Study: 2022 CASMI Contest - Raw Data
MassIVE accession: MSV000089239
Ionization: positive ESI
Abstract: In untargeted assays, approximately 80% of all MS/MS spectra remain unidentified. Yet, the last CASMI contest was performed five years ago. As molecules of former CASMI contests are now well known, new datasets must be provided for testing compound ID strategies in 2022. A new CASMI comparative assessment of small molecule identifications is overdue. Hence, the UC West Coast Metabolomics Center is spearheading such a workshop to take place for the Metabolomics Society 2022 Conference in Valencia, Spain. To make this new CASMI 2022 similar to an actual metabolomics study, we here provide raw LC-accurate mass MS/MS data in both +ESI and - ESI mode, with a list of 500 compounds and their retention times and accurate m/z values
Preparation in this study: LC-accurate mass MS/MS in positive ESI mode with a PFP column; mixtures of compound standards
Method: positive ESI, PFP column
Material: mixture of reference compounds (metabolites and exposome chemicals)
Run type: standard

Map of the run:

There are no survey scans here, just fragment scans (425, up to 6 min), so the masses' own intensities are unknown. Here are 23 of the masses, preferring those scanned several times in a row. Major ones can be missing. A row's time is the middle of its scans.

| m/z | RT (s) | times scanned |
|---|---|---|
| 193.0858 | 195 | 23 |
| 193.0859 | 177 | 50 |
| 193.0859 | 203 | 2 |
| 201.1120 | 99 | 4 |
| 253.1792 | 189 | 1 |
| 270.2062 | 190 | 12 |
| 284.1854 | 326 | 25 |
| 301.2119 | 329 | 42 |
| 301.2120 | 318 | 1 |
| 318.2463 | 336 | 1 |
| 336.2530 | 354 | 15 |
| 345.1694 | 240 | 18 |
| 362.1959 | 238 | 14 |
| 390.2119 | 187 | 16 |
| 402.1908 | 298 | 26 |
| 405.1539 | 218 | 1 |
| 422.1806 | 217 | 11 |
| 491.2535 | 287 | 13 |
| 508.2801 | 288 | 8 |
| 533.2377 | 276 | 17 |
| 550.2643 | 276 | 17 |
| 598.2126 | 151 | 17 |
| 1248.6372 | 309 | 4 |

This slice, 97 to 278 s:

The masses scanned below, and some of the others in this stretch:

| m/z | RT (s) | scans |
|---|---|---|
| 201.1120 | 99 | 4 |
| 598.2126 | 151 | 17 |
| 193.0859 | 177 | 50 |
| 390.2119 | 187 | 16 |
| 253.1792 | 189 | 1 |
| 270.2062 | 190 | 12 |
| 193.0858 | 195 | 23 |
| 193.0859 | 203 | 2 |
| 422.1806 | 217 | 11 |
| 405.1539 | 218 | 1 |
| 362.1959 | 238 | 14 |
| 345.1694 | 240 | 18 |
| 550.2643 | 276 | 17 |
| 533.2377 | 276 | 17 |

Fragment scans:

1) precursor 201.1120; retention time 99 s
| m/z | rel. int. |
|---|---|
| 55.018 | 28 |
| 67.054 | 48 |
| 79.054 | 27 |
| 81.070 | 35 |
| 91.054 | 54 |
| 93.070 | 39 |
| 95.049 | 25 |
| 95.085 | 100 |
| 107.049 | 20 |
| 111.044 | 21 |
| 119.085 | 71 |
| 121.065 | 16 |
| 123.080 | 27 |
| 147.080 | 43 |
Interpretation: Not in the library, but it fragments like Decarestrictine D (CC1CC(O)C=CC(O)C(O)CC(=O)O1) offset by -15.9949 = -O. Likely C10H16O4, observed as [M+H]+. The scaffold is a hypothesis.
Peaks: 55.018 = C3H3O+ loss of C7H14O3; 67.054 = C5H7+ loss of C5H10O4; 79.054 = C6H7+ loss of C4H10O4; 81.070 = C6H9+ loss of C4H8O4; 91.054 = C7H7+; 93.070 = C7H9+ loss of C3H8O4; 95.049 = C6H7O+ loss of C4H10O3; 95.085 = C7H11+ loss of C3H6O4; 107.049 = C7H7O+; 111.044 = C6H7O2+ loss of C4H10O2; 119.085 = C9H11+; 121.065 = C8H9O+; 123.080 = C8H11O+ loss of C2H6O3; 147.080 = C10H11O+ loss of 3 H2O

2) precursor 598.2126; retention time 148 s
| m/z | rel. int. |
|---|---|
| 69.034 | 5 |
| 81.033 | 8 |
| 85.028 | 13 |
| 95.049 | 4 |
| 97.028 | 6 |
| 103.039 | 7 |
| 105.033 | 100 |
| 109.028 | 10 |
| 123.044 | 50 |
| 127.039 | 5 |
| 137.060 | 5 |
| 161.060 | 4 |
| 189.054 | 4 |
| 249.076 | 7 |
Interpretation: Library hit: O=C(OCC1OC(Oc2ccc(O)cc2COC(=O)C2(O)C(O)CCC(O)C2O)C(O)C(O)C1O)c1ccccc1; C27H32O14; [M+NH4]+. Regioisomers cannot be ruled out by MS2.
Peaks: 69.034 = C4H5O+; 81.033 = C5H5O+; 85.028 = C4H5O2+; 95.049 = C6H7O+; 97.028 = C5H5O2+; 103.039 = C4H7O3+; 105.033 = C7H5O+; 109.028 = C6H5O2+; 123.044 = C7H7O2+; 127.039 = C6H7O3+; 137.060 = C8H9O2+; 161.060 = C10H9O2+; 189.054 = C11H9O3+; 249.076 = C13H13O5+

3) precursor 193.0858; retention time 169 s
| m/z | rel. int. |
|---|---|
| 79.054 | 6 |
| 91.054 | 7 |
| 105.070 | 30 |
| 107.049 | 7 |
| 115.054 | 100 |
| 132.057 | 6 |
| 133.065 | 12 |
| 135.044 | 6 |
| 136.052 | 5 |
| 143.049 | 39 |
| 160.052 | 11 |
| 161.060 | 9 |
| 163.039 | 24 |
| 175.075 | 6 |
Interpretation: Composition C11H13O3+; not identified further.
Peaks: 79.054 = C6H7+ loss of C5H6O3; 91.054 = C7H7+ loss of C4H6O3; 105.070 = C8H9+ loss of C3H4O3; 107.049 = C7H7O+ loss of C4H6O2; 115.054 = C9H7+ loss of C2H6O3; 133.065 = C9H9O+ loss of C2H4O2; 135.044 = C8H7O2+ loss of C3H6O; 143.049 = C10H7O+; 160.052 = C10H8O2+•; 161.060 = C10H9O2+ loss of CH4O; 163.039 = C9H7O3+ loss of C2H6; 175.075 = C11H11O2+ loss of H2O

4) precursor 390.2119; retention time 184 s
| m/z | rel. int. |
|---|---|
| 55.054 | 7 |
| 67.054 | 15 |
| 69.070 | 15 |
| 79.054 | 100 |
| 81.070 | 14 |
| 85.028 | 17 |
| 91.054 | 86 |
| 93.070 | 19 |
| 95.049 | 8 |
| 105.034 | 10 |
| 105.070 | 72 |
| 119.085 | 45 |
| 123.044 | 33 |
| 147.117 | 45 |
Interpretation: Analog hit: [(2S,3R,4S,5S,6R)-3,4,5-trihydroxy-6-(hydroxymethyl)oxan-2-yl] (2E,6E)-8-hydroxy-2,6-dimethylocta-2,6-dienoate | CC(=CCO)CCC=C(C)C(=O)OC1OC(CO)C(O)C(O)C1O | [M+NH4]+ | delta +26.0157 | +C2H2. Ion C18H32NO8+, neutral C18H28O8. Treat the relationship as a lead only.
Peaks: 55.054 = C4H7+; 67.054 = C5H7+; 69.070 = C5H9+; 79.054 = C6H7+; 81.070 = C6H9+; 85.028 = C4H5O2+; 91.054 = C7H7+; 93.070 = C7H9+; 95.049 = C6H7O+; 105.070 = C8H9+; 119.085 = C9H11+; 123.044 = C7H7O2+; 147.117 = C11H15+

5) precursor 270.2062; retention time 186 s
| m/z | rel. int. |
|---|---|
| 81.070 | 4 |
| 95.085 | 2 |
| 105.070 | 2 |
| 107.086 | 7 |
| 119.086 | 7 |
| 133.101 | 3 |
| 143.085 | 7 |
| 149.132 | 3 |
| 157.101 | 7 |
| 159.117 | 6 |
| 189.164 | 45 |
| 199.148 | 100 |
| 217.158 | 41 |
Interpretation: Composition C15H28NO3+; not identified further. Class: Prenol lipids.
Peaks: 81.070 = C6H9+ loss of C9H19NO3; 107.086 = C8H11+ loss of C7H17NO3; 119.086 = C9H11+; 143.085 = C11H11+; 157.101 = C12H13+; 159.117 = C12H15+; 189.164 = C14H21+; 199.148 = C15H19+; 217.158 = C15H21O+ loss of 2 H2O + NH3

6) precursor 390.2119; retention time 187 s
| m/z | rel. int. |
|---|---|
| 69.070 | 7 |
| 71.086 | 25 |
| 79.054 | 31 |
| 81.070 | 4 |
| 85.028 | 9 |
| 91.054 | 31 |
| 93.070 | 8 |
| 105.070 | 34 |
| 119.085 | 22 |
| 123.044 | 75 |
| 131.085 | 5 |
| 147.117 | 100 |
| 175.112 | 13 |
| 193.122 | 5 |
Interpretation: Ion C18H32NO8+, likely [M+NH4]+ of C18H28O8; structure open.
Peaks: 69.070 = C5H9+; 71.086 = C5H11+; 79.054 = C6H7+; 81.070 = C6H9+; 85.028 = C4H5O2+; 91.054 = C7H7+; 93.070 = C7H9+; 105.070 = C8H9+; 119.085 = C9H11+; 123.044 = C7H7O2+; 131.085 = C10H11+; 147.117 = C11H15+; 175.112 = C12H15O+; 193.122 = C12H17O2+ loss of C6H15NO6

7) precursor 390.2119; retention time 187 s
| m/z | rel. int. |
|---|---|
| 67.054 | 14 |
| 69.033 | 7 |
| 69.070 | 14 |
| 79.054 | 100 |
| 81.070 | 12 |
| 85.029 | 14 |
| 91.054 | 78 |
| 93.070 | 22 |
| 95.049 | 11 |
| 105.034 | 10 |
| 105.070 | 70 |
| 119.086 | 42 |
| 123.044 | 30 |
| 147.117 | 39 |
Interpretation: Ion C18H32NO8+, likely [M+NH4]+ of C18H28O8; structure open.
Peaks: 67.054 = C5H7+; 69.033 = C4H5O+; 69.070 = C5H9+; 79.054 = C6H7+; 81.070 = C6H9+; 85.029 = C4H5O2+; 91.054 = C7H7+; 93.070 = C7H9+; 95.049 = C6H7O+; 105.034 = C7H5O+; 105.070 = C8H9+; 119.086 = C9H11+; 123.044 = C7H7O2+; 147.117 = C11H15+

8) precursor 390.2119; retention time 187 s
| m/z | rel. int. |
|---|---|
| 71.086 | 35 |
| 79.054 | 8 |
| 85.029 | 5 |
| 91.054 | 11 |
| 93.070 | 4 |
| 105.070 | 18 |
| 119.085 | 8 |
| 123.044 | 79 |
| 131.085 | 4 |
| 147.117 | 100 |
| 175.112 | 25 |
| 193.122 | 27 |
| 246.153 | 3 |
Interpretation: Ion C18H32NO8+, likely [M+NH4]+ of C18H28O8; structure open.
Peaks: 71.086 = C5H11+; 79.054 = C6H7+; 85.029 = C4H5O2+; 91.054 = C7H7+; 105.070 = C8H9+; 119.085 = C9H11+; 123.044 = C7H7O2+; 147.117 = C11H15+; 175.112 = C12H15O+; 193.122 = C12H17O2+ loss of C6H15NO6
Ranked candidates for C18H28O8 [M+NH4]+: CCC=CCC1(OC2OC(CO)C(O)C(O)C2O)CCC=CC1C(=O)O (0.11); CC=C1C(OC2OC(CO)C(O)C(O)C2O)CC=C(C(=O)O)C1C(C)C (0.05); other (0.84)

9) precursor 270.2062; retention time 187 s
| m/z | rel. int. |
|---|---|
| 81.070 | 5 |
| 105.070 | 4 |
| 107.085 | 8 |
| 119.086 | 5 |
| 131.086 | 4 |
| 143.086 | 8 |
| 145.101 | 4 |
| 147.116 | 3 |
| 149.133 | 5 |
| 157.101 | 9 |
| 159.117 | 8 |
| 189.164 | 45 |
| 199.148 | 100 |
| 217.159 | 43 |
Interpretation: Ion C15H28NO3+, likely [M+NH4]+ of C15H24O3; structure open. Class: Prenol lipids.
Peaks: 81.070 = C6H9+ loss of C9H19NO3; 107.085 = C8H11+ loss of C7H17NO3; 119.086 = C9H11+; 143.086 = C11H11+; 149.133 = C11H17+ loss of C4H11NO3; 157.101 = C12H13+; 159.117 = C12H15+; 189.164 = C14H21+; 199.148 = C15H19+; 217.159 = C15H21O+ loss of 2 H2O + NH3

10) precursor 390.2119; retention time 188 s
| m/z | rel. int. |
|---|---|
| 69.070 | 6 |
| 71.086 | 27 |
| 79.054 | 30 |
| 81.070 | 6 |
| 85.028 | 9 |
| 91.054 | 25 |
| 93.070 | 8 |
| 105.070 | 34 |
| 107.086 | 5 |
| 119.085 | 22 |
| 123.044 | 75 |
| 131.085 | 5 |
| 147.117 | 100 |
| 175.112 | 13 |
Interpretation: Ion C18H32NO8+, likely [M+NH4]+ of C18H28O8; structure open.
Peaks: 69.070 = C5H9+; 71.086 = C5H11+; 79.054 = C6H7+; 81.070 = C6H9+; 85.028 = C4H5O2+; 91.054 = C7H7+; 93.070 = C7H9+; 105.070 = C8H9+; 107.086 = C8H11+; 119.085 = C9H11+; 123.044 = C7H7O2+; 131.085 = C10H11+; 147.117 = C11H15+; 175.112 = C12H15O+
Ranked candidates for C18H28O8 [M+NH4]+: CCC=CCC1(OC2OC(CO)C(O)C(O)C2O)CCC=CC1C(=O)O (0.11); CC=C1C(OC2OC(CO)C(O)C(O)C2O)CC=C(C(=O)O)C1C(C)C (0.05); other (0.84)

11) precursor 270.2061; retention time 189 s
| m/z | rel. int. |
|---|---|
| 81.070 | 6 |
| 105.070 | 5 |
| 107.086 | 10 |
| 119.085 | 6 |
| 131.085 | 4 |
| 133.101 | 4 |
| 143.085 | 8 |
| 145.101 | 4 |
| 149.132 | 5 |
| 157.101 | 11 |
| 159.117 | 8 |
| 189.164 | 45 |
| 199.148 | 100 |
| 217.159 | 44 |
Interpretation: Ion C15H28NO3+, likely [M+NH4]+ of C15H24O3; structure open.
Peaks: 81.070 = C6H9+ loss of C9H19NO3; 105.070 = C8H9+; 107.086 = C8H11+ loss of C7H17NO3; 119.085 = C9H11+; 143.085 = C11H11+; 145.101 = C11H13+; 149.132 = C11H17+ loss of C4H11NO3; 157.101 = C12H13+; 159.117 = C12H15+; 189.164 = C14H21+; 199.148 = C15H19+; 217.159 = C15H21O+ loss of 2 H2O + NH3

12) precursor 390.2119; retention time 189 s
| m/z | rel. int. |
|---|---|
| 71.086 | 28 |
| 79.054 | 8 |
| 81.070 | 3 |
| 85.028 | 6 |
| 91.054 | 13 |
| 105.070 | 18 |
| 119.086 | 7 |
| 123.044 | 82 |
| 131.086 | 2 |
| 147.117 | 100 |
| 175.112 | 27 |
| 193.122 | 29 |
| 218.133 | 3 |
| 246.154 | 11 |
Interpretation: Ion C18H32NO8+, likely [M+NH4]+ of C18H28O8; structure open.
Peaks: 71.086 = C5H11+; 79.054 = C6H7+; 85.028 = C4H5O2+; 91.054 = C7H7+; 105.070 = C8H9+; 119.086 = C9H11+; 123.044 = C7H7O2+; 147.117 = C11H15+; 175.112 = C12H15O+; 193.122 = C12H17O2+ loss of C6H15NO6
Ranked candidates for C18H28O8 [M+NH4]+: CCC=CCC1(OC2OC(CO)C(O)C(O)C2O)CCC=CC1C(=O)O (0.11); CC=C1C(OC2OC(CO)C(O)C(O)C2O)CC=C(C(=O)O)C1C(C)C (0.05); other (0.84)

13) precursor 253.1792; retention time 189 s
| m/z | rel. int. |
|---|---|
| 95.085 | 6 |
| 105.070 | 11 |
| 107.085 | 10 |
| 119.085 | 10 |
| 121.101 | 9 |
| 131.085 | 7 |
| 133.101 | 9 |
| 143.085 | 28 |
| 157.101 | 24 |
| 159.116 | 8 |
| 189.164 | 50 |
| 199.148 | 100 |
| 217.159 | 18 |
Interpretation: Comes out with scan 9, and together they fit one molecule, C15H24O3, as [M+NH4]+ there and [M+H]+ here. The ion is then C15H25O3+.
Peaks: 95.085 = C7H11+ loss of C8H14O3; 105.070 = C8H9+ loss of C7H16O3; 107.085 = C8H11+ loss of C7H14O3; 119.085 = C9H11+ loss of C6H14O3; 121.101 = C9H13+ loss of C6H12O3; 131.085 = C10H11+; 133.101 = C10H13+ loss of C5H12O3; 157.101 = C12H13+; 189.164 = C14H21+ loss of CH2O2 + H2O; 199.148 = C15H19+ loss of 3 H2O; 217.159 = C15H21O+ loss of 2 H2O

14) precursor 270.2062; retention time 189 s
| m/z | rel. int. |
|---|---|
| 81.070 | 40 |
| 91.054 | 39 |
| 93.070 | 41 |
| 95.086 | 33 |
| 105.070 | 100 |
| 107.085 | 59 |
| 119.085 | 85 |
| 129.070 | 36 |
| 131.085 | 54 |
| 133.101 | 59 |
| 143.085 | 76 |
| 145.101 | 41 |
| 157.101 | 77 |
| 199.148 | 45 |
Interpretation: Ion C15H28NO3+, likely [M+NH4]+ of C15H24O3; structure open.
Peaks: 81.070 = C6H9+ loss of C9H19NO3; 91.054 = C7H7+; 93.070 = C7H9+ loss of C8H19NO3; 95.086 = C7H11+ loss of C8H17NO3; 105.070 = C8H9+; 107.085 = C8H11+ loss of C7H17NO3; 119.085 = C9H11+; 129.070 = C10H9+; 131.085 = C10H11+; 133.101 = C10H13+; 143.085 = C11H11+; 145.101 = C11H13+; 157.101 = C12H13+; 199.148 = C15H19+

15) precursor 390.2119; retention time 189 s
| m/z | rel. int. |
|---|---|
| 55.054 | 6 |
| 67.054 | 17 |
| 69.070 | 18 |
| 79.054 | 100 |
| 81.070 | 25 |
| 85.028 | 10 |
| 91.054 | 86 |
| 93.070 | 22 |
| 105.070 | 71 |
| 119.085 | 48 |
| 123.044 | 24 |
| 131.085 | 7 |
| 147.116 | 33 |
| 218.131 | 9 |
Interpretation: Ion C18H32NO8+, likely [M+NH4]+ of C18H28O8; structure open.
Peaks: 55.054 = C4H7+; 67.054 = C5H7+; 69.070 = C5H9+; 79.054 = C6H7+; 81.070 = C6H9+; 85.028 = C4H5O2+; 91.054 = C7H7+; 93.070 = C7H9+; 105.070 = C8H9+; 119.085 = C9H11+; 123.044 = C7H7O2+; 131.085 = C10H11+; 147.116 = C11H15+

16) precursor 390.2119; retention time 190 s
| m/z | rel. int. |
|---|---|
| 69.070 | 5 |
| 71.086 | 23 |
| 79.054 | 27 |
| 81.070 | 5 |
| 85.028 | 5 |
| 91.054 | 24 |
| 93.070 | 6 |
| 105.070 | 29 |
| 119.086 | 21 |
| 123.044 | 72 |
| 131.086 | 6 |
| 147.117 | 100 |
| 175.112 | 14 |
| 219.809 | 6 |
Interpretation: Ion C18H32NO8+, likely [M+NH4]+ of C18H28O8; structure open.
Peaks: 69.070 = C5H9+; 71.086 = C5H11+; 79.054 = C6H7+; 81.070 = C6H9+; 85.028 = C4H5O2+; 91.054 = C7H7+; 93.070 = C7H9+; 105.070 = C8H9+; 119.086 = C9H11+; 123.044 = C7H7O2+; 131.086 = C10H11+; 147.117 = C11H15+; 175.112 = C12H15O+
Ranked candidates for C18H28O8 [M+NH4]+: CCC=CCC1(OC2OC(CO)C(O)C(O)C2O)CCC=CC1C(=O)O (0.11); CC=C1C(OC2OC(CO)C(O)C(O)C2O)CC=C(C(=O)O)C1C(C)C (0.05); other (0.84)

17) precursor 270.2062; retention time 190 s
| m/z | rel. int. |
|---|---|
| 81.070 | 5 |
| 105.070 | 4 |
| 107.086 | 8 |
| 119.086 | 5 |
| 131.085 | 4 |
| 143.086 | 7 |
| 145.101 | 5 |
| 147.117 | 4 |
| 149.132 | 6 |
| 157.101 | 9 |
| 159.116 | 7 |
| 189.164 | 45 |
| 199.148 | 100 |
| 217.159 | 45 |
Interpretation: Ion C15H28NO3+, likely [M+NH4]+ of C15H24O3; structure open. Class: Prenol lipids.
Peaks: 81.070 = C6H9+ loss of C9H19NO3; 105.070 = C8H9+; 107.086 = C8H11+ loss of C7H17NO3; 119.086 = C9H11+; 143.086 = C11H11+; 145.101 = C11H13+; 149.132 = C11H17+ loss of C4H11NO3; 157.101 = C12H13+; 159.116 = C12H15+; 189.164 = C14H21+; 199.148 = C15H19+; 217.159 = C15H21O+ loss of 2 H2O + NH3

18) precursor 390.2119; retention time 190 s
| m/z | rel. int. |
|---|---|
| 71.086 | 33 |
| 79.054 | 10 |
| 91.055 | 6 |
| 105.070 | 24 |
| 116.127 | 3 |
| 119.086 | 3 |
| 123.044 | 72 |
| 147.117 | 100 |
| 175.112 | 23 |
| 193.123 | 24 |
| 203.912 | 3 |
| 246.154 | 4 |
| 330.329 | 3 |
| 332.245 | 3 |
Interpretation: Ion C18H32NO8+, likely [M+NH4]+ of C18H28O8; structure open.
Peaks: 71.086 = C5H11+; 79.054 = C6H7+; 91.055 = C7H7+; 105.070 = C8H9+; 123.044 = C7H7O2+; 147.117 = C11H15+; 175.112 = C12H15O+; 193.123 = C12H17O2+ loss of C6H15NO6
Ranked candidates for C18H28O8 [M+NH4]+: CCC=CCC1(OC2OC(CO)C(O)C(O)C2O)CCC=CC1C(=O)O (0.11); CC=C1C(OC2OC(CO)C(O)C(O)C2O)CC=C(C(=O)O)C1C(C)C (0.05); other (0.84)

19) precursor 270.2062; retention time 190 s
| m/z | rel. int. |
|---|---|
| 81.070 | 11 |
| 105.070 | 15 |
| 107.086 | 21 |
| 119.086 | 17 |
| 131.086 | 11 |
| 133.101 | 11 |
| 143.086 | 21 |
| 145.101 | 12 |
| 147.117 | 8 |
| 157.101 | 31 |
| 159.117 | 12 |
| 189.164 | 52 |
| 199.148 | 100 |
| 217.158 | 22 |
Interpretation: Ion C15H28NO3+, likely [M+NH4]+ of C15H24O3; structure open. Class: Prenol lipids.
Peaks: 81.070 = C6H9+ loss of C9H19NO3; 105.070 = C8H9+; 107.086 = C8H11+ loss of C7H17NO3; 119.086 = C9H11+; 131.086 = C10H11+; 133.101 = C10H13+; 143.086 = C11H11+; 145.101 = C11H13+; 147.117 = C11H15+; 157.101 = C12H13+; 159.117 = C12H15+; 189.164 = C14H21+; 199.148 = C15H19+; 217.158 = C15H21O+ loss of 2 H2O + NH3

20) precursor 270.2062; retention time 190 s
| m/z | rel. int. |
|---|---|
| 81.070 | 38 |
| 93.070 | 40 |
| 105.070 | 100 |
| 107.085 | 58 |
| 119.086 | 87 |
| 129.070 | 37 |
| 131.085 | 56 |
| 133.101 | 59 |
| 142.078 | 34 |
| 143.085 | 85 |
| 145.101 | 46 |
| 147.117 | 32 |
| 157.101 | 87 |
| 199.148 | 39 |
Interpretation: Ion C15H28NO3+, likely [M+NH4]+ of C15H24O3; structure open.
Peaks: 81.070 = C6H9+ loss of C9H19NO3; 93.070 = C7H9+ loss of C8H19NO3; 105.070 = C8H9+; 107.085 = C8H11+ loss of C7H17NO3; 119.086 = C9H11+; 129.070 = C10H9+; 131.085 = C10H11+; 133.101 = C10H13+; 142.078 = C11H10+•; 143.085 = C11H11+; 145.101 = C11H13+; 147.117 = C11H15+; 157.101 = C12H13+; 199.148 = C15H19+

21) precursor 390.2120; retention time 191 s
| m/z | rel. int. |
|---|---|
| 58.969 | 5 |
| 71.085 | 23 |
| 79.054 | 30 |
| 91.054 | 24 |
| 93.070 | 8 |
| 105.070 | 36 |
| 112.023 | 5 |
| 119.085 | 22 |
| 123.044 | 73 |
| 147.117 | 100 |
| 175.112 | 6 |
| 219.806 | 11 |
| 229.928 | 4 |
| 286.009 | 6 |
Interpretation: Ion C18H32NO8+, likely [M+NH4]+ of C18H28O8; structure open.
Peaks: 71.085 = C5H11+; 79.054 = C6H7+; 91.054 = C7H7+; 93.070 = C7H9+; 105.070 = C8H9+; 119.085 = C9H11+; 123.044 = C7H7O2+; 147.117 = C11H15+; 175.112 = C12H15O+
Ranked candidates for C18H28O8 [M+NH4]+: CCC=CCC1(OC2OC(CO)C(O)C(O)C2O)CCC=CC1C(=O)O (0.11); CC=C1C(OC2OC(CO)C(O)C(O)C2O)CC=C(C(=O)O)C1C(C)C (0.05); other (0.84)

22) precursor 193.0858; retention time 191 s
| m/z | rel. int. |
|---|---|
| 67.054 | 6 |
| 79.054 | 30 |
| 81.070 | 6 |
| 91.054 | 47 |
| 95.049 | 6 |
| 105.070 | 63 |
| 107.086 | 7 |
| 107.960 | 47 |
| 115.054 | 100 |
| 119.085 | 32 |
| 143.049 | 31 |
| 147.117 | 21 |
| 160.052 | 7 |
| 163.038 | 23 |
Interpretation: Composition C11H13O3+; not identified further.
Peaks: 67.054 = C5H7+ loss of C6H6O3; 79.054 = C6H7+ loss of C5H6O3; 81.070 = C6H9+ loss of C5H4O3; 91.054 = C7H7+ loss of C4H6O3; 95.049 = C6H7O+ loss of C5H6O2; 105.070 = C8H9+ loss of C3H4O3; 107.086 = C8H11+ loss of C3H2O3; 115.054 = C9H7+ loss of C2H6O3; 119.085 = C9H11+ loss of C2H2O3; 143.049 = C10H7O+; 163.038 = C9H7O3+ loss of C2H6

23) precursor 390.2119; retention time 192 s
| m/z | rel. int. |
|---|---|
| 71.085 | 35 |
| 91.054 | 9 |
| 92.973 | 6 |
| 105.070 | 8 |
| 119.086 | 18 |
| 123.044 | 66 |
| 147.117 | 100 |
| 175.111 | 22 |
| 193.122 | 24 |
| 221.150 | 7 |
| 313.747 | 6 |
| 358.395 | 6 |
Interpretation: Ion C18H32NO8+, likely [M+NH4]+ of C18H28O8; structure open.
Peaks: 71.085 = C5H11+; 91.054 = C7H7+; 105.070 = C8H9+; 119.086 = C9H11+; 123.044 = C7H7O2+; 147.117 = C11H15+; 175.111 = C12H15O+; 193.122 = C12H17O2+ loss of C6H15NO6
Ranked candidates for C18H28O8 [M+NH4]+: CCC=CCC1(OC2OC(CO)C(O)C(O)C2O)CCC=CC1C(=O)O (0.11); CC=C1C(OC2OC(CO)C(O)C(O)C2O)CC=C(C(=O)O)C1C(C)C (0.05); other (0.84)

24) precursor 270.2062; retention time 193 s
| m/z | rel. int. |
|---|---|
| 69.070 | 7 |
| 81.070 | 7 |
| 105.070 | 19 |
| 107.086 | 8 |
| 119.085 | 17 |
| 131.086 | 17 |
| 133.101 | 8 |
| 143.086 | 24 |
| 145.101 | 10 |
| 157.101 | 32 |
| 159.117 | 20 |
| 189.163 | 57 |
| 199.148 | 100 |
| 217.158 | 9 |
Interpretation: Composition C15H28NO3+; not identified further.
Peaks: 69.070 = C5H9+; 81.070 = C6H9+ loss of C9H19NO3; 105.070 = C8H9+; 107.086 = C8H11+ loss of C7H17NO3; 119.085 = C9H11+; 131.086 = C10H11+; 133.101 = C10H13+; 143.086 = C11H11+; 145.101 = C11H13+; 157.101 = C12H13+; 159.117 = C12H15+; 189.163 = C14H21+; 199.148 = C15H19+; 217.158 = C15H21O+ loss of 2 H2O + NH3

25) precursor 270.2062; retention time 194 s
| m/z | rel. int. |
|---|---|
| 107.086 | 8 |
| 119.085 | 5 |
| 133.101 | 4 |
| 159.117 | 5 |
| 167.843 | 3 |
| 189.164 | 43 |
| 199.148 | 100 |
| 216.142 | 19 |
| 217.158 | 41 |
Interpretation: Ion C15H28NO3+, likely [M+NH4]+ of C15H24O3; structure open.
Peaks: 107.086 = C8H11+ loss of C7H17NO3; 119.085 = C9H11+; 159.117 = C12H15+; 189.164 = C14H21+; 199.148 = C15H19+; 217.158 = C15H21O+ loss of 2 H2O + NH3

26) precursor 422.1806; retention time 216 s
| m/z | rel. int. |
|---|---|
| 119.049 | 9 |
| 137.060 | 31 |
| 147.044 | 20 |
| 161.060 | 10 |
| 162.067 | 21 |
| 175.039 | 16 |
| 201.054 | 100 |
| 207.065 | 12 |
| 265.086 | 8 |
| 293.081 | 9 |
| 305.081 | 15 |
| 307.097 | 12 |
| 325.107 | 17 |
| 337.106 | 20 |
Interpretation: Tentatively COC(=O)C=Cc1ccc(OC(CO)C(O)c2ccc(O)c(OC)c2)c(OC)c1 (C21H24O8, [M+NH4]+).
Peaks: 119.049 = C8H7O+; 137.060 = C8H9O2+; 147.044 = C9H7O2+; 161.060 = C10H9O2+; 162.067 = C10H10O2+•; 175.039 = C10H7O3+; 201.054 = C12H9O3+; 207.065 = C11H11O4+; 293.081 = C18H13O4+; 305.081 = C19H13O4+; 325.107 = C19H17O5+; 337.106 = C20H17O5+
Ranked candidates for C21H24O8 [M+NH4]+: COC(=O)C=Cc1ccc(OC(CO)C(O)c2ccc(O)c(OC)c2)c(OC)c1 (0.64); COC(=O)C=Cc1ccc(Oc2ccc(C(O)C(O)CO)cc2OC)c(OC)c1 (0.03); other (0.33)

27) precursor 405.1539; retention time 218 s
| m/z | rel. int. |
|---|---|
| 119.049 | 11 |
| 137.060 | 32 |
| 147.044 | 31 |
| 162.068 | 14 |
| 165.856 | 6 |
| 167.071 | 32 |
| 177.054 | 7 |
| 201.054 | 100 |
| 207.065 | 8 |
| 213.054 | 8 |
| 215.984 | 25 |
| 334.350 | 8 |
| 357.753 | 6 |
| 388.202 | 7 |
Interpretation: Appears at about the same time as scan 26, and together they fit one molecule, C21H24O8, as [M+NH4]+ there and [M+H]+ here. So this ion is probably C21H25O8+.
Peaks: 119.049 = C8H7O+; 137.060 = C8H9O2+; 147.044 = C9H7O2+; 162.068 = C10H10O2+•; 167.071 = C9H11O3+; 177.054 = C10H9O3+; 201.054 = C12H9O3+; 207.065 = C11H11O4+ loss of C10H14O4; 213.054 = C13H9O3+ loss of C8H16O5

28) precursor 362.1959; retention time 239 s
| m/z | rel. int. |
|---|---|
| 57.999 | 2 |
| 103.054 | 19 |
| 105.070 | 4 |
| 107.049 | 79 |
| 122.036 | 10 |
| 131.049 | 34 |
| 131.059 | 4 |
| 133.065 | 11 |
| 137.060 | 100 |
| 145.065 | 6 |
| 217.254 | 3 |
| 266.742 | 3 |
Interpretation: Composition C20H28NO5+; not identified further.
Peaks: 103.054 = C8H7+; 107.049 = C7H7O+; 122.036 = C7H6O2+•; 131.049 = C9H7O+; 133.065 = C9H9O+; 137.060 = C8H9O2+; 145.065 = C10H9O+

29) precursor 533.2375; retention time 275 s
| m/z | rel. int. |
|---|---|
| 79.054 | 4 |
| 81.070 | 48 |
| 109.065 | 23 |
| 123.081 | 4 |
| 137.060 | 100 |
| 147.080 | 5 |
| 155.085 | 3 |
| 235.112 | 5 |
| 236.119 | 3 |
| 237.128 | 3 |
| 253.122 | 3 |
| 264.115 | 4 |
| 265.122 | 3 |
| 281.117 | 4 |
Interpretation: Composition C28H37O10+; not identified further.
Peaks: 81.070 = C6H9+; 109.065 = C7H9O+; 137.060 = C8H9O2+; 147.080 = C10H11O+; 235.112 = C17H15O+; 281.117 = C18H17O3+

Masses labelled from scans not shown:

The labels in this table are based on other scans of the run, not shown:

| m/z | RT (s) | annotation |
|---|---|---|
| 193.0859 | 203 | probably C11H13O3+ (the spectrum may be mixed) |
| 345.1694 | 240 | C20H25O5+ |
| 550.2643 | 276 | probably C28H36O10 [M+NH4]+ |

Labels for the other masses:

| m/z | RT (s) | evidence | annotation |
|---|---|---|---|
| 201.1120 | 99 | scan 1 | probably C10H16O4 [M+H]+ |
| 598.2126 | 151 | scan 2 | putatively O=C(OCC1OC(Oc2ccc(O)cc2COC(=O)C2(O)C(O)CCC(O)C2O)C(O)C(O)C1O)c1ccccc1 or an isomer, C27H32O14 [M+NH4]+ |
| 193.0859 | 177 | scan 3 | C11H13O3+ |
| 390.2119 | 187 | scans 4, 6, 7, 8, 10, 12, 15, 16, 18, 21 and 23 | probably C18H28O8 [M+NH4]+ |
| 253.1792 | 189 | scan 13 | probably C15H24O3 [M+H]+ |
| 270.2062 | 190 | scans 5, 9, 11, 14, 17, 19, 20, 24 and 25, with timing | probably [M+NH4]+ of the molecule that gives 253.1792 (C15H24O3) |
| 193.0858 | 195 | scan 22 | C11H13O3+ |
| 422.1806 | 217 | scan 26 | tentatively COC(=O)C=Cc1ccc(OC(CO)C(O)c2ccc(O)c(OC)c2)c(OC)c1, C21H24O8 [M+NH4]+ |
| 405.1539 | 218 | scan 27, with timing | probably [M+H]+ of the molecule that gives 422.1806 (C21H24O8) |
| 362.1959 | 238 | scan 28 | C20H28NO5+ |
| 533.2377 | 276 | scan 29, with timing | probably [M+H]+ of the molecule that gives 550.2643 (C28H36O10) |

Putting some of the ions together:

- At 189 s, 2 masses probably come from one molecule, C15H24O3: 253.1792 [M+H]+ and 270.2062 [M+NH4]+.
- At 217 s, 2 masses probably come from one molecule, tentatively COC(=O)C=Cc1ccc(OC(CO)C(O)c2ccc(O)c(OC)c2)c(OC)c1 (C21H24O8): 422.1806 [M+NH4]+ and 405.1539 [M+H]+.
- At 276 s, 2 masses probably come from one molecule, C28H36O10: 550.2643 [M+NH4]+ and 533.2377 [M+H]+.